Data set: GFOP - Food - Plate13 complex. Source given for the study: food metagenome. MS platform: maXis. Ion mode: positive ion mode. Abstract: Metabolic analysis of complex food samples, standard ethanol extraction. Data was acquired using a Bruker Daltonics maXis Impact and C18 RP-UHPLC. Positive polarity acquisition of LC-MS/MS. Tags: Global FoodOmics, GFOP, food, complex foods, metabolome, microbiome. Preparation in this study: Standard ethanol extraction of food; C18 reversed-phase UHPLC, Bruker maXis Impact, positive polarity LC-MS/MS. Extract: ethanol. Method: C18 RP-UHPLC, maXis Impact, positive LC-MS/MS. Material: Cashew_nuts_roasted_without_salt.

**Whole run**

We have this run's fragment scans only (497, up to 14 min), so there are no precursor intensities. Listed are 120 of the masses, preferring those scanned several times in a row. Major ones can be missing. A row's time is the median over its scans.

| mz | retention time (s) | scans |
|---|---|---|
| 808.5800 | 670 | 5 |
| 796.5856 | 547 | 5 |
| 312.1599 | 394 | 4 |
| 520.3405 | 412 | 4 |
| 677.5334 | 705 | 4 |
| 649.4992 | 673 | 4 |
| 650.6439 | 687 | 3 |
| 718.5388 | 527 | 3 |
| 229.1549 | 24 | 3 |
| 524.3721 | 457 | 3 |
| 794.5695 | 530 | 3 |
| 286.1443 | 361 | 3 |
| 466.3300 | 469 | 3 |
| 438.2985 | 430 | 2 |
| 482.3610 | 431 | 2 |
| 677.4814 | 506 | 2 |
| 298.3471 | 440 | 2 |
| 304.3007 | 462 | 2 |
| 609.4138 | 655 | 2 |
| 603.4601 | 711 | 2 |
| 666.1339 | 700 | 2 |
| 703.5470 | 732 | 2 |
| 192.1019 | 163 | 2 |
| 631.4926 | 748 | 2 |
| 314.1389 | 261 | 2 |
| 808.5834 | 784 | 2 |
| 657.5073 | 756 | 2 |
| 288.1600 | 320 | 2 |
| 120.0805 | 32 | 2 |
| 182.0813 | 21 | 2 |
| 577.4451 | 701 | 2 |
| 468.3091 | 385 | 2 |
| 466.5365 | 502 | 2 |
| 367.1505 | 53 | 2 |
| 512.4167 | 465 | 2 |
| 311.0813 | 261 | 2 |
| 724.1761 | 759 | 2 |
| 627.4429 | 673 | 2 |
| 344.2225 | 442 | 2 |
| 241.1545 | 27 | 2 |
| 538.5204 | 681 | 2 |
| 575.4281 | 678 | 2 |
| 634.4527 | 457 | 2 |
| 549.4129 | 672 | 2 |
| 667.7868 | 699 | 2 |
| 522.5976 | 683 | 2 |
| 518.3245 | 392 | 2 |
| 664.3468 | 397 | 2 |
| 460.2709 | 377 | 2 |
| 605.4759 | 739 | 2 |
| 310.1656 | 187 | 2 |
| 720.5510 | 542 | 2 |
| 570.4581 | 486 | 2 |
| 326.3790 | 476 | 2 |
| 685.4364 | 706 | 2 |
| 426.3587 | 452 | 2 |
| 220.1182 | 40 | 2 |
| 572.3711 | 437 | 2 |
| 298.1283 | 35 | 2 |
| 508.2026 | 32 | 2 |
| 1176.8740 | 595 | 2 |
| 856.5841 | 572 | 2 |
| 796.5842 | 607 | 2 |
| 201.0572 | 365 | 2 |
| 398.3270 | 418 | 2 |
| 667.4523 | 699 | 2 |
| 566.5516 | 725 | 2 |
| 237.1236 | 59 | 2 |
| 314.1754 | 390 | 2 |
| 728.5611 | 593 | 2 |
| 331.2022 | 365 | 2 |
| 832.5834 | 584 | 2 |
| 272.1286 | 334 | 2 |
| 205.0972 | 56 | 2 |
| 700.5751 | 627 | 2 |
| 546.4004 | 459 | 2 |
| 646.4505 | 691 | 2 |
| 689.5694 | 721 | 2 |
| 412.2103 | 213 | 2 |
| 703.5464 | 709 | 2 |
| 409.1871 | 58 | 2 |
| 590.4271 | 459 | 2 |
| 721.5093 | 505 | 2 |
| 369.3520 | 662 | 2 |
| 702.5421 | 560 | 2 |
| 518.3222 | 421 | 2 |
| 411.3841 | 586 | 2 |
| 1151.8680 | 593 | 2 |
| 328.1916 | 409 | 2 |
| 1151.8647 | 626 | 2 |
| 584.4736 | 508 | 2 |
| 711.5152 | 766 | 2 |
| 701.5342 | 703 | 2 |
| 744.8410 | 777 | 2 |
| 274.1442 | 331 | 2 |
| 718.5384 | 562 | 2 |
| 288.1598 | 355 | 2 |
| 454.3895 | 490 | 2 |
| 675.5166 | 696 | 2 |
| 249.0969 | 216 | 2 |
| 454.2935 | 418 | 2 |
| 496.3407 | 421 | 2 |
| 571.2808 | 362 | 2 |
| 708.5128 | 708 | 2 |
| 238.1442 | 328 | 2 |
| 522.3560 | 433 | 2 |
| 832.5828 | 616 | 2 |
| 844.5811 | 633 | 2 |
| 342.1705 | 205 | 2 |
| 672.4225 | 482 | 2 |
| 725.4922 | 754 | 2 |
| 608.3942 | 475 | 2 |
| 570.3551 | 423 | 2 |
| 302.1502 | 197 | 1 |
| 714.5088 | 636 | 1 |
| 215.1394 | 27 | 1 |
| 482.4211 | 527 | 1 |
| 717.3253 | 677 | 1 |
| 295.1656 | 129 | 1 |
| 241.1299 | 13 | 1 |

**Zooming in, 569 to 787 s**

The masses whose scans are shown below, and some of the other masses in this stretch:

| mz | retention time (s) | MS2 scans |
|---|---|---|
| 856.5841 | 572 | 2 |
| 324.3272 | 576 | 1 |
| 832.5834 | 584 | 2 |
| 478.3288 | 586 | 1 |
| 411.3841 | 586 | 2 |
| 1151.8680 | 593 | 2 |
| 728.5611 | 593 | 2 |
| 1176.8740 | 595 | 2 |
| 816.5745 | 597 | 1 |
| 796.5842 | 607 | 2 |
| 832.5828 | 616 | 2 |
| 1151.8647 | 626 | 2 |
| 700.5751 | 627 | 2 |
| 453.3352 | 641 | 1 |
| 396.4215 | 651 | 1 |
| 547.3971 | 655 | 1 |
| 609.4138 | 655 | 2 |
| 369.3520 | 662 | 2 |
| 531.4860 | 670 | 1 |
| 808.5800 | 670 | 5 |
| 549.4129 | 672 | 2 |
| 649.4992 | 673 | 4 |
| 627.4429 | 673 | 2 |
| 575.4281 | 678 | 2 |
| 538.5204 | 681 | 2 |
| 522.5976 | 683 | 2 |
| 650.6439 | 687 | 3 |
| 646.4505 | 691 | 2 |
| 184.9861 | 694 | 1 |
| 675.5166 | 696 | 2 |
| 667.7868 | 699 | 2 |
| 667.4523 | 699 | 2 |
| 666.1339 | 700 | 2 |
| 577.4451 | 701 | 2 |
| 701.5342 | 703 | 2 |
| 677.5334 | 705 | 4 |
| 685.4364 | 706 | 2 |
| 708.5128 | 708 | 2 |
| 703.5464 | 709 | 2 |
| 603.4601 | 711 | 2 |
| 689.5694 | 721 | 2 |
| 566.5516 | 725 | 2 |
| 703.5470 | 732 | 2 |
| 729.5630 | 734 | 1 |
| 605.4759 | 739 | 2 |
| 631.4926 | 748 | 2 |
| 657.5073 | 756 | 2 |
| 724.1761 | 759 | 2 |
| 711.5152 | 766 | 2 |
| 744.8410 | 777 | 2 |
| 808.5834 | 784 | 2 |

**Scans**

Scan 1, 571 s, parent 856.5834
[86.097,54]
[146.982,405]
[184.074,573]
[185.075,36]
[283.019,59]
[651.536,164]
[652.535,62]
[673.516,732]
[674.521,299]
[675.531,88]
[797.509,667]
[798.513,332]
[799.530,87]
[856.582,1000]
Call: A weak lead: PC 40:6, C48H84NO8P, [M+Na]+.
Fragment ions: 856.582 C48H84NNaO8P+ (precursor); 797.509 C45H75NaO8P+ (C3H9N lost); 146.982 C2H5NaO4P+; 86.097 C5H12N+

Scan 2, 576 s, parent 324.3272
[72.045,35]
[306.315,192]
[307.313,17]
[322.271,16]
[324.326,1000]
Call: C21H42NO+; most likely C21H41NO as [M+H]+. No structure assigned.
Fragment ions: 324.326 C21H42NO+ (precursor); 306.315 C21H40N+ (H2O lost); 72.045 C3H6NO+

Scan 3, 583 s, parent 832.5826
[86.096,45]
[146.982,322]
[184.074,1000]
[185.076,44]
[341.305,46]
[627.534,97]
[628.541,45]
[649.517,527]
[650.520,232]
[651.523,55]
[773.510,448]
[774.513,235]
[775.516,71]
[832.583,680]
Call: Ion formula probably C46H84NNaO8P+.
Fragment ions: 832.583 C46H84NNaO8P+ (precursor); 774.513 C43H76NaO8P+•; 773.510 C43H75NaO8P+ (C3H9N lost); 341.305 C21H41O3+; 146.982 C2H5NaO4P+; 86.096 C5H12N+

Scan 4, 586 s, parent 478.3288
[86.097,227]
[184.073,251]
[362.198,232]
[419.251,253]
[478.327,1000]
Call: Ion formula probably C24H49NO6P+.

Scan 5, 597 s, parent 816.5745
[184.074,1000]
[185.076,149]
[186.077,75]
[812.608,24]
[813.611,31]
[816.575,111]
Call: A weak lead: PC 36:3;O2, C44H82NO10P, [M+H]+.
Fragment ions: 816.575 C44H83NO10P+ (precursor); 184.074 C5H15NO4P+

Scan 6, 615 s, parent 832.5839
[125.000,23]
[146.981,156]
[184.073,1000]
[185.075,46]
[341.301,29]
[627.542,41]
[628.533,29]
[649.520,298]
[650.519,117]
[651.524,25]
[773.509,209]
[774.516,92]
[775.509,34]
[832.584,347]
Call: Ion formula probably C46H84NNaO8P+. Class: Glycerophospholipids.
Fragment ions: 832.584 C46H84NNaO8P+ (precursor); 773.509 C43H75NaO8P+ (C3H9N lost); 649.520 C43H69O4+; 146.981 C2H5NaO4P+

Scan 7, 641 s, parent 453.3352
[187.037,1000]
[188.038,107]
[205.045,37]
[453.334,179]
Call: Ion formula probably C28H46NaO3+.
Candidates for C28H46O3 [M+Na]+, with the chance of each: Cc1c(O)cc2c(c1C=O)OC(C)(CCCC(C)CCCC(C)CCCC(C)C)CC2 0.11; Cc1cc(O)c(C=O)c2c1OC(C)(CCCC(C)CCCC(C)CCCC(C)C)CC2 0.10; CC(=O)c1c(O)ccc2c1OC(C)(CCCC(C)CCCC(C)CCCC(C)C)CC2 0.06; CC(=O)c1cc2c(cc1O)OC(C)(CCCC(C)CCCC(C)CCCC(C)C)CC2 0.04; other 0.69
Fragment ions: 453.334 C28H46NaO3+ (precursor); 187.037 C9H8NaO3+

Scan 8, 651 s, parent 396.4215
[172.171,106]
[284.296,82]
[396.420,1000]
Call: Ion formula probably C26H54NO+. This scan alone may not settle the call.

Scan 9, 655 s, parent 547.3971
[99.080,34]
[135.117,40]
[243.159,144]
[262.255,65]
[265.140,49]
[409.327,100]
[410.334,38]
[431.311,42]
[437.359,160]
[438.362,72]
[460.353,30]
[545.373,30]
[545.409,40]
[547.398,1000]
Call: Ion formula probably C31H56NaO6+.
Fragment ions: 547.398 C31H56NaO6+ (precursor); 437.359 C25H50NaO4+ (C6H6O2 lost); 431.311 C25H44NaO4+ (C6H12O2 lost); 409.327 C23H46NaO4+ (C8H10O2 lost); 265.140 C13H22NaO4+; 243.159 C13H23O4+; 135.117 C10H15+; 99.080 C6H11O+

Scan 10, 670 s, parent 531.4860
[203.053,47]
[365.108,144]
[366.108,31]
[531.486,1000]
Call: Ion formula C32H64N2NaO2+; adduct and structure open. This ion alone may not settle the call.

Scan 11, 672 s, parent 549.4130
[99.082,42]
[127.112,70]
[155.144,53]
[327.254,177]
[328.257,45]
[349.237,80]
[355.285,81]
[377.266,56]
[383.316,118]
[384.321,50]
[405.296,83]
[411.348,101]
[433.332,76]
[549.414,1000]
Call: Ion formula C31H58NaO6+; adduct and structure open. This scan alone may not settle the call.
Fragment ions: 549.414 C31H58NaO6+ (precursor); 411.348 C25H47O4+ (C6H11NaO2 lost); 405.296 C23H42NaO4+ (C8H16O2 lost); 383.316 C23H43O4+ (C8H15NaO2 lost); 377.266 C21H38NaO4+ (C10H20O2 lost); 355.285 C21H39O4+ (C10H19NaO2 lost); 155.144 C10H19O+; 127.112 C8H15O+

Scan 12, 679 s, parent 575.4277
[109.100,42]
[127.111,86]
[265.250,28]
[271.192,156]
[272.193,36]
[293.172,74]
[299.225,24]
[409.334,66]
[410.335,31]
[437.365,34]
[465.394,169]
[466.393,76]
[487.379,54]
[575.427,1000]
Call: Ion formula probably C33H60NaO6+.
Fragment ions: 575.427 C33H60NaO6+ (precursor); 487.379 C31H51O4+; 465.394 C29H53O4+ (C4H7NaO2 lost); 293.172 C15H26NaO4+; 265.250 C16H34NaO+; 127.111 C8H15O+; 109.100 C8H13+

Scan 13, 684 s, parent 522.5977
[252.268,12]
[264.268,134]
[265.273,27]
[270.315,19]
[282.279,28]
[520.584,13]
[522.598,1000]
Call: C36H76N+; most likely C36H75N as [M+H]+. No structure assigned.

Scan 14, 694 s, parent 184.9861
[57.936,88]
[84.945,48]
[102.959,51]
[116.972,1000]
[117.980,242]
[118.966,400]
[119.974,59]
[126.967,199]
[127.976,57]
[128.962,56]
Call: Likely inorganic or metal-containing ion.

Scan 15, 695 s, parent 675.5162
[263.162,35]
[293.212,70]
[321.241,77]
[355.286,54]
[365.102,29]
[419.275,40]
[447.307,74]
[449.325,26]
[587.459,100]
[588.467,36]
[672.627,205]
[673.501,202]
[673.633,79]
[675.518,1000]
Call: Ion formula probably C39H72NaO7+. This scan alone may not settle the call.

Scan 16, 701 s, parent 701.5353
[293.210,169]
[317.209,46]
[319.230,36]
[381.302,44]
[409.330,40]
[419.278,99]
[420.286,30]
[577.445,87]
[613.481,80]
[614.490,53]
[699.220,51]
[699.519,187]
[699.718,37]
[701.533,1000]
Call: Ion formula probably C41H74NaO7+.
Fragment ions: 701.533 C41H74NaO7+ (precursor); 614.490 C39H66O5+•; 409.330 C25H45O4+; 293.210 C18H29O3+

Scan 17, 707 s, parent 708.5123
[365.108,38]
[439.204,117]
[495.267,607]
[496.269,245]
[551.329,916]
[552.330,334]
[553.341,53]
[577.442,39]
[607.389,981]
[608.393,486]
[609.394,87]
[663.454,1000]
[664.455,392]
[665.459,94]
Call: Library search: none. Ranked ion formulas (unconfirmed): C44H71NO4P+, score 0.12. Mass differences fit C2H7N to 663.454.

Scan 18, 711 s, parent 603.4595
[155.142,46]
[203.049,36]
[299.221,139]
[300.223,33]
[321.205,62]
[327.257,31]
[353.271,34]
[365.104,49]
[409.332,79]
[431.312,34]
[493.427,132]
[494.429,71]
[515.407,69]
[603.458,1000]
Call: Ion formula probably C35H64NaO6+.
Fragment ions: 603.458 C35H64NaO6+ (precursor); 431.312 C25H44NaO4+ (C10H20O2 lost); 409.332 C25H45O4+ (C10H19NaO2 lost); 321.205 C19H29O4+; 299.221 C17H31O4+; 155.142 C10H19O+

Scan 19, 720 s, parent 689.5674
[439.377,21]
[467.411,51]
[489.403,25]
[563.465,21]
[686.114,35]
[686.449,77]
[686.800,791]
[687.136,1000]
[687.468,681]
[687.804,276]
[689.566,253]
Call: Ion formula probably C41H78NaO6+. Much of the strong signal is not assigned to this ion.

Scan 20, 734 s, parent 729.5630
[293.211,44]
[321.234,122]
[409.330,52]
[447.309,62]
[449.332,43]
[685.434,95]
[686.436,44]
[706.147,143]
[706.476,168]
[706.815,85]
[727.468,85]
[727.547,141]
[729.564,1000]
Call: Ion formula probably C43H78NaO7+. This scan alone may not settle the call.

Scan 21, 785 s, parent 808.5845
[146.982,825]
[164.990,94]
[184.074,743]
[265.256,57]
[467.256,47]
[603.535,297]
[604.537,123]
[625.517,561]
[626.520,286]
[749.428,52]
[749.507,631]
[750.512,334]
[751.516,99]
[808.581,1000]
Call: Ion formula C44H84NNaO8P+; adduct and structure open. Class: Glycerophospholipids. This scan alone may not settle the call.
Fragment ions: 808.581 C44H84NNaO8P+ (precursor); 749.507 C41H75NaO8P+ (C3H9N lost); 603.535 C39H71O4+; 146.982 C2H5NaO4P+

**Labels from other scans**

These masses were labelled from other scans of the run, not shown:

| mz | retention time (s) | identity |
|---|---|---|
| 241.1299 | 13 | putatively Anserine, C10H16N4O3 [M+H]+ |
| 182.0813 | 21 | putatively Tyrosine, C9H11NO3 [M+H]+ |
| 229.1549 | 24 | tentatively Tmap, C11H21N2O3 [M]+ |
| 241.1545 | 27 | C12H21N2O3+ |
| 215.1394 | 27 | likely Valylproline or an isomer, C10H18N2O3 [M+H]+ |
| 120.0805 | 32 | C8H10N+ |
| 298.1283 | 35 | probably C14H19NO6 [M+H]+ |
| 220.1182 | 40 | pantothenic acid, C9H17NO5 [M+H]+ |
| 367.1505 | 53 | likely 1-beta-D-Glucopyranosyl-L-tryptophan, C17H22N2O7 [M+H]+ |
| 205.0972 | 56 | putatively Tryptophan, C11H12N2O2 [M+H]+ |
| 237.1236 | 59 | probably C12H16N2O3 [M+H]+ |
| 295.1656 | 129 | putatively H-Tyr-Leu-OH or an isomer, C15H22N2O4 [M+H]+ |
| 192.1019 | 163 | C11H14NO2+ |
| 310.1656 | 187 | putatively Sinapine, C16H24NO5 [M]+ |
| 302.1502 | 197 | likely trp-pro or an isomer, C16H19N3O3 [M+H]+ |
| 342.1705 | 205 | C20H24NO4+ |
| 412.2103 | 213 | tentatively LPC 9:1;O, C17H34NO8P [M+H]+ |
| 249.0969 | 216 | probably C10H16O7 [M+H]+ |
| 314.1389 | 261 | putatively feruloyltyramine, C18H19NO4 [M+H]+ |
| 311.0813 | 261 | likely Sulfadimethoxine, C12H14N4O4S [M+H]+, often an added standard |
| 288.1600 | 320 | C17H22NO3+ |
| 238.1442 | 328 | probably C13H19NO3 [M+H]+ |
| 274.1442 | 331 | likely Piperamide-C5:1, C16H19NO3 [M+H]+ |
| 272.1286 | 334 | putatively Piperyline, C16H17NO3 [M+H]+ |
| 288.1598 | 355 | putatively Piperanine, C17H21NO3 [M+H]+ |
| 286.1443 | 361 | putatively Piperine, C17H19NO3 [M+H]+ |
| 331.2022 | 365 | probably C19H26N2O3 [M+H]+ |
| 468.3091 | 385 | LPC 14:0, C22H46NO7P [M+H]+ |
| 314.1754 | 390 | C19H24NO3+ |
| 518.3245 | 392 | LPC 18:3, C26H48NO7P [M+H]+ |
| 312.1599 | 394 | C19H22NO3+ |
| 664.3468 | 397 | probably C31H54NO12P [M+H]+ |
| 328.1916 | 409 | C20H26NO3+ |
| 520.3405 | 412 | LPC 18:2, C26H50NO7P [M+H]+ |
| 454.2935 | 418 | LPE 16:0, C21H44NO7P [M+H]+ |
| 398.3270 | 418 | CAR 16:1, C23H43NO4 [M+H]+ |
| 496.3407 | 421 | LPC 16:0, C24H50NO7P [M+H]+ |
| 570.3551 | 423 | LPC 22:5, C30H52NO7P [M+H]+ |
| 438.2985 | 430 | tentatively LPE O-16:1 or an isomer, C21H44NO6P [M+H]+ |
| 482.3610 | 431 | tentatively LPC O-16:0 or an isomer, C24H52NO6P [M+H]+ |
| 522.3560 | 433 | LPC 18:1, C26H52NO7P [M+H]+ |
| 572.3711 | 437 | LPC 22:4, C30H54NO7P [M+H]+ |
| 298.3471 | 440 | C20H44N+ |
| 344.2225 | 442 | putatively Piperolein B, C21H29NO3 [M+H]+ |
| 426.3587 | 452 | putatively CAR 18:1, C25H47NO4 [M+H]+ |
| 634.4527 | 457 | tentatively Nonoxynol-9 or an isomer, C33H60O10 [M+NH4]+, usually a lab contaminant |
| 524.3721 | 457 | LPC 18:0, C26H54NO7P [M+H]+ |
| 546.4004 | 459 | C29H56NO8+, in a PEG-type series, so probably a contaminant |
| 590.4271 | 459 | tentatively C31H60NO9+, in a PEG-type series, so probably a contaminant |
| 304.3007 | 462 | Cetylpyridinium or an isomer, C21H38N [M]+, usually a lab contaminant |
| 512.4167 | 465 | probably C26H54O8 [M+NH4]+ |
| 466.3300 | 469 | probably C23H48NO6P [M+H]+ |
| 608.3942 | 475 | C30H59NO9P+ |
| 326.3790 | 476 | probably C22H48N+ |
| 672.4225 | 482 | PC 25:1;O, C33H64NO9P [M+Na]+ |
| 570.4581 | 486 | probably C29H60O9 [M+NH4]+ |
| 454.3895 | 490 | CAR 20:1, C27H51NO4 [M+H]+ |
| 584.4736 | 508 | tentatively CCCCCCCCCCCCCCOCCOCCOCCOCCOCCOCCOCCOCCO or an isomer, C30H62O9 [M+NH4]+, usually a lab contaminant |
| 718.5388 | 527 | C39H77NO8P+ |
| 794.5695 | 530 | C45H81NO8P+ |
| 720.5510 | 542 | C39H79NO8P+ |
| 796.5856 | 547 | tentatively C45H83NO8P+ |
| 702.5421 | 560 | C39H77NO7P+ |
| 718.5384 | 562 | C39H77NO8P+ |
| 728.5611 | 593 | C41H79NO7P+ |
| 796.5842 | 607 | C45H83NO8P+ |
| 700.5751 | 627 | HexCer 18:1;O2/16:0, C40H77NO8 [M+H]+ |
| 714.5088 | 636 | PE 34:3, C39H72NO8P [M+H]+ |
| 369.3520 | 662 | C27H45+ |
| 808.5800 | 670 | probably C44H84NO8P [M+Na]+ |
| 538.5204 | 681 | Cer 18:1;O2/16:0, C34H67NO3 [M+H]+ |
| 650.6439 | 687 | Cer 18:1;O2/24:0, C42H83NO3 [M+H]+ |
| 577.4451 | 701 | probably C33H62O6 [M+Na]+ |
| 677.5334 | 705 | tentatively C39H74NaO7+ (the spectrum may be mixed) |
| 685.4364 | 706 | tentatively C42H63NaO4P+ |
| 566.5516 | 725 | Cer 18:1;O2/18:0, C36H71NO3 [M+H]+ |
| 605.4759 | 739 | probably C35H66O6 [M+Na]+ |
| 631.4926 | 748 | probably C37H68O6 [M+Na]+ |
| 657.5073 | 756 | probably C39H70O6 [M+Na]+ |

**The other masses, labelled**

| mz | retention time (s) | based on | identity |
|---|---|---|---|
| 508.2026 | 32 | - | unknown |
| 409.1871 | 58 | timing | probably [2M+H]+ of the molecule that gives 205.0972 (putatively Tryptophan) |
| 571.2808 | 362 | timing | probably [2M+H]+ of the molecule that gives 286.1443 (putatively Piperine) |
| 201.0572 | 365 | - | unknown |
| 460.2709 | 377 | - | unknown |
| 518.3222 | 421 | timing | probably [M+Na]+ of the molecule that gives 496.3407 (LPC 16:0) |
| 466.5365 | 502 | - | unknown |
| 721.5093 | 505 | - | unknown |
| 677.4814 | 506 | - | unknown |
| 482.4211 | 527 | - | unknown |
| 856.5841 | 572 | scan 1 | tentatively PC 40:6, C48H84NO8P [M+Na]+ |
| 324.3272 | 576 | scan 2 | probably C21H41NO [M+H]+ |
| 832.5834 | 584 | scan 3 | tentatively C46H84NNaO8P+ |
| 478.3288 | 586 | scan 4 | tentatively C24H49NO6P+ |
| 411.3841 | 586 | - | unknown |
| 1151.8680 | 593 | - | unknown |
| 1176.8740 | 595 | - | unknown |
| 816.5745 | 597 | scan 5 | tentatively PC 36:3;O2, C44H82NO10P [M+H]+ |
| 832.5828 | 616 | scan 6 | tentatively C46H84NNaO8P+ |
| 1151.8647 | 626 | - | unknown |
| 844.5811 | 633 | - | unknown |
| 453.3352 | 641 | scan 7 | tentatively C28H46NaO3+ |
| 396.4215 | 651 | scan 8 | tentatively C26H54NO+ |
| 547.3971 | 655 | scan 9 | tentatively C31H56NaO6+ |
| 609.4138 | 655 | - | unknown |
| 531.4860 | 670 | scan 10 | probably C32H64N2NaO2+ |
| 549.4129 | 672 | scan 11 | probably C31H58NaO6+ |
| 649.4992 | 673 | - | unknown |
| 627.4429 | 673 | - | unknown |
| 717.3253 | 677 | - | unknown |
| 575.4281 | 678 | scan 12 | tentatively C33H60NaO6+ |
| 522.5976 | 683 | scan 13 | probably C36H75N [M+H]+ |
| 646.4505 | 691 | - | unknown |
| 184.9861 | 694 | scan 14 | probably an inorganic or metal-containing ion |
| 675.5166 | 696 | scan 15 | tentatively C39H72NaO7+ |
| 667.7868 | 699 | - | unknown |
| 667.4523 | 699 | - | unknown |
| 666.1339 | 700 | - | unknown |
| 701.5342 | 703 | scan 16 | tentatively C41H74NaO7+ |
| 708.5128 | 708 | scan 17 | unknown |
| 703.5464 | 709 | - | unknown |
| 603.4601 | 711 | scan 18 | tentatively C35H64NaO6+ |
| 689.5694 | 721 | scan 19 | tentatively C41H78NaO6+ (the spectrum may be mixed) |
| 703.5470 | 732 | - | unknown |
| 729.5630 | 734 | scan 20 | tentatively C43H78NaO7+ |
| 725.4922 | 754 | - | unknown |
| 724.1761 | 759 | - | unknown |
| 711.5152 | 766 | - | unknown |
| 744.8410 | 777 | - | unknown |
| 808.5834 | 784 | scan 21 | probably C44H84NNaO8P+ |

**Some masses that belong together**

- At 56 s, 2 masses probably come from one molecule, putatively Tryptophan (C11H12N2O2): 205.0972 [M+H]+ and 409.1871 [2M+H]+.
- At 361 s, 2 masses probably come from one molecule, putatively Piperine (C17H19NO3): 286.1443 [M+H]+ and 571.2808 [2M+H]+.
- At 421 s, 2 masses probably come from one molecule, LPC 16:0 (C24H50NO7P): 496.3407 [M+H]+ and 518.3222 [M+Na]+.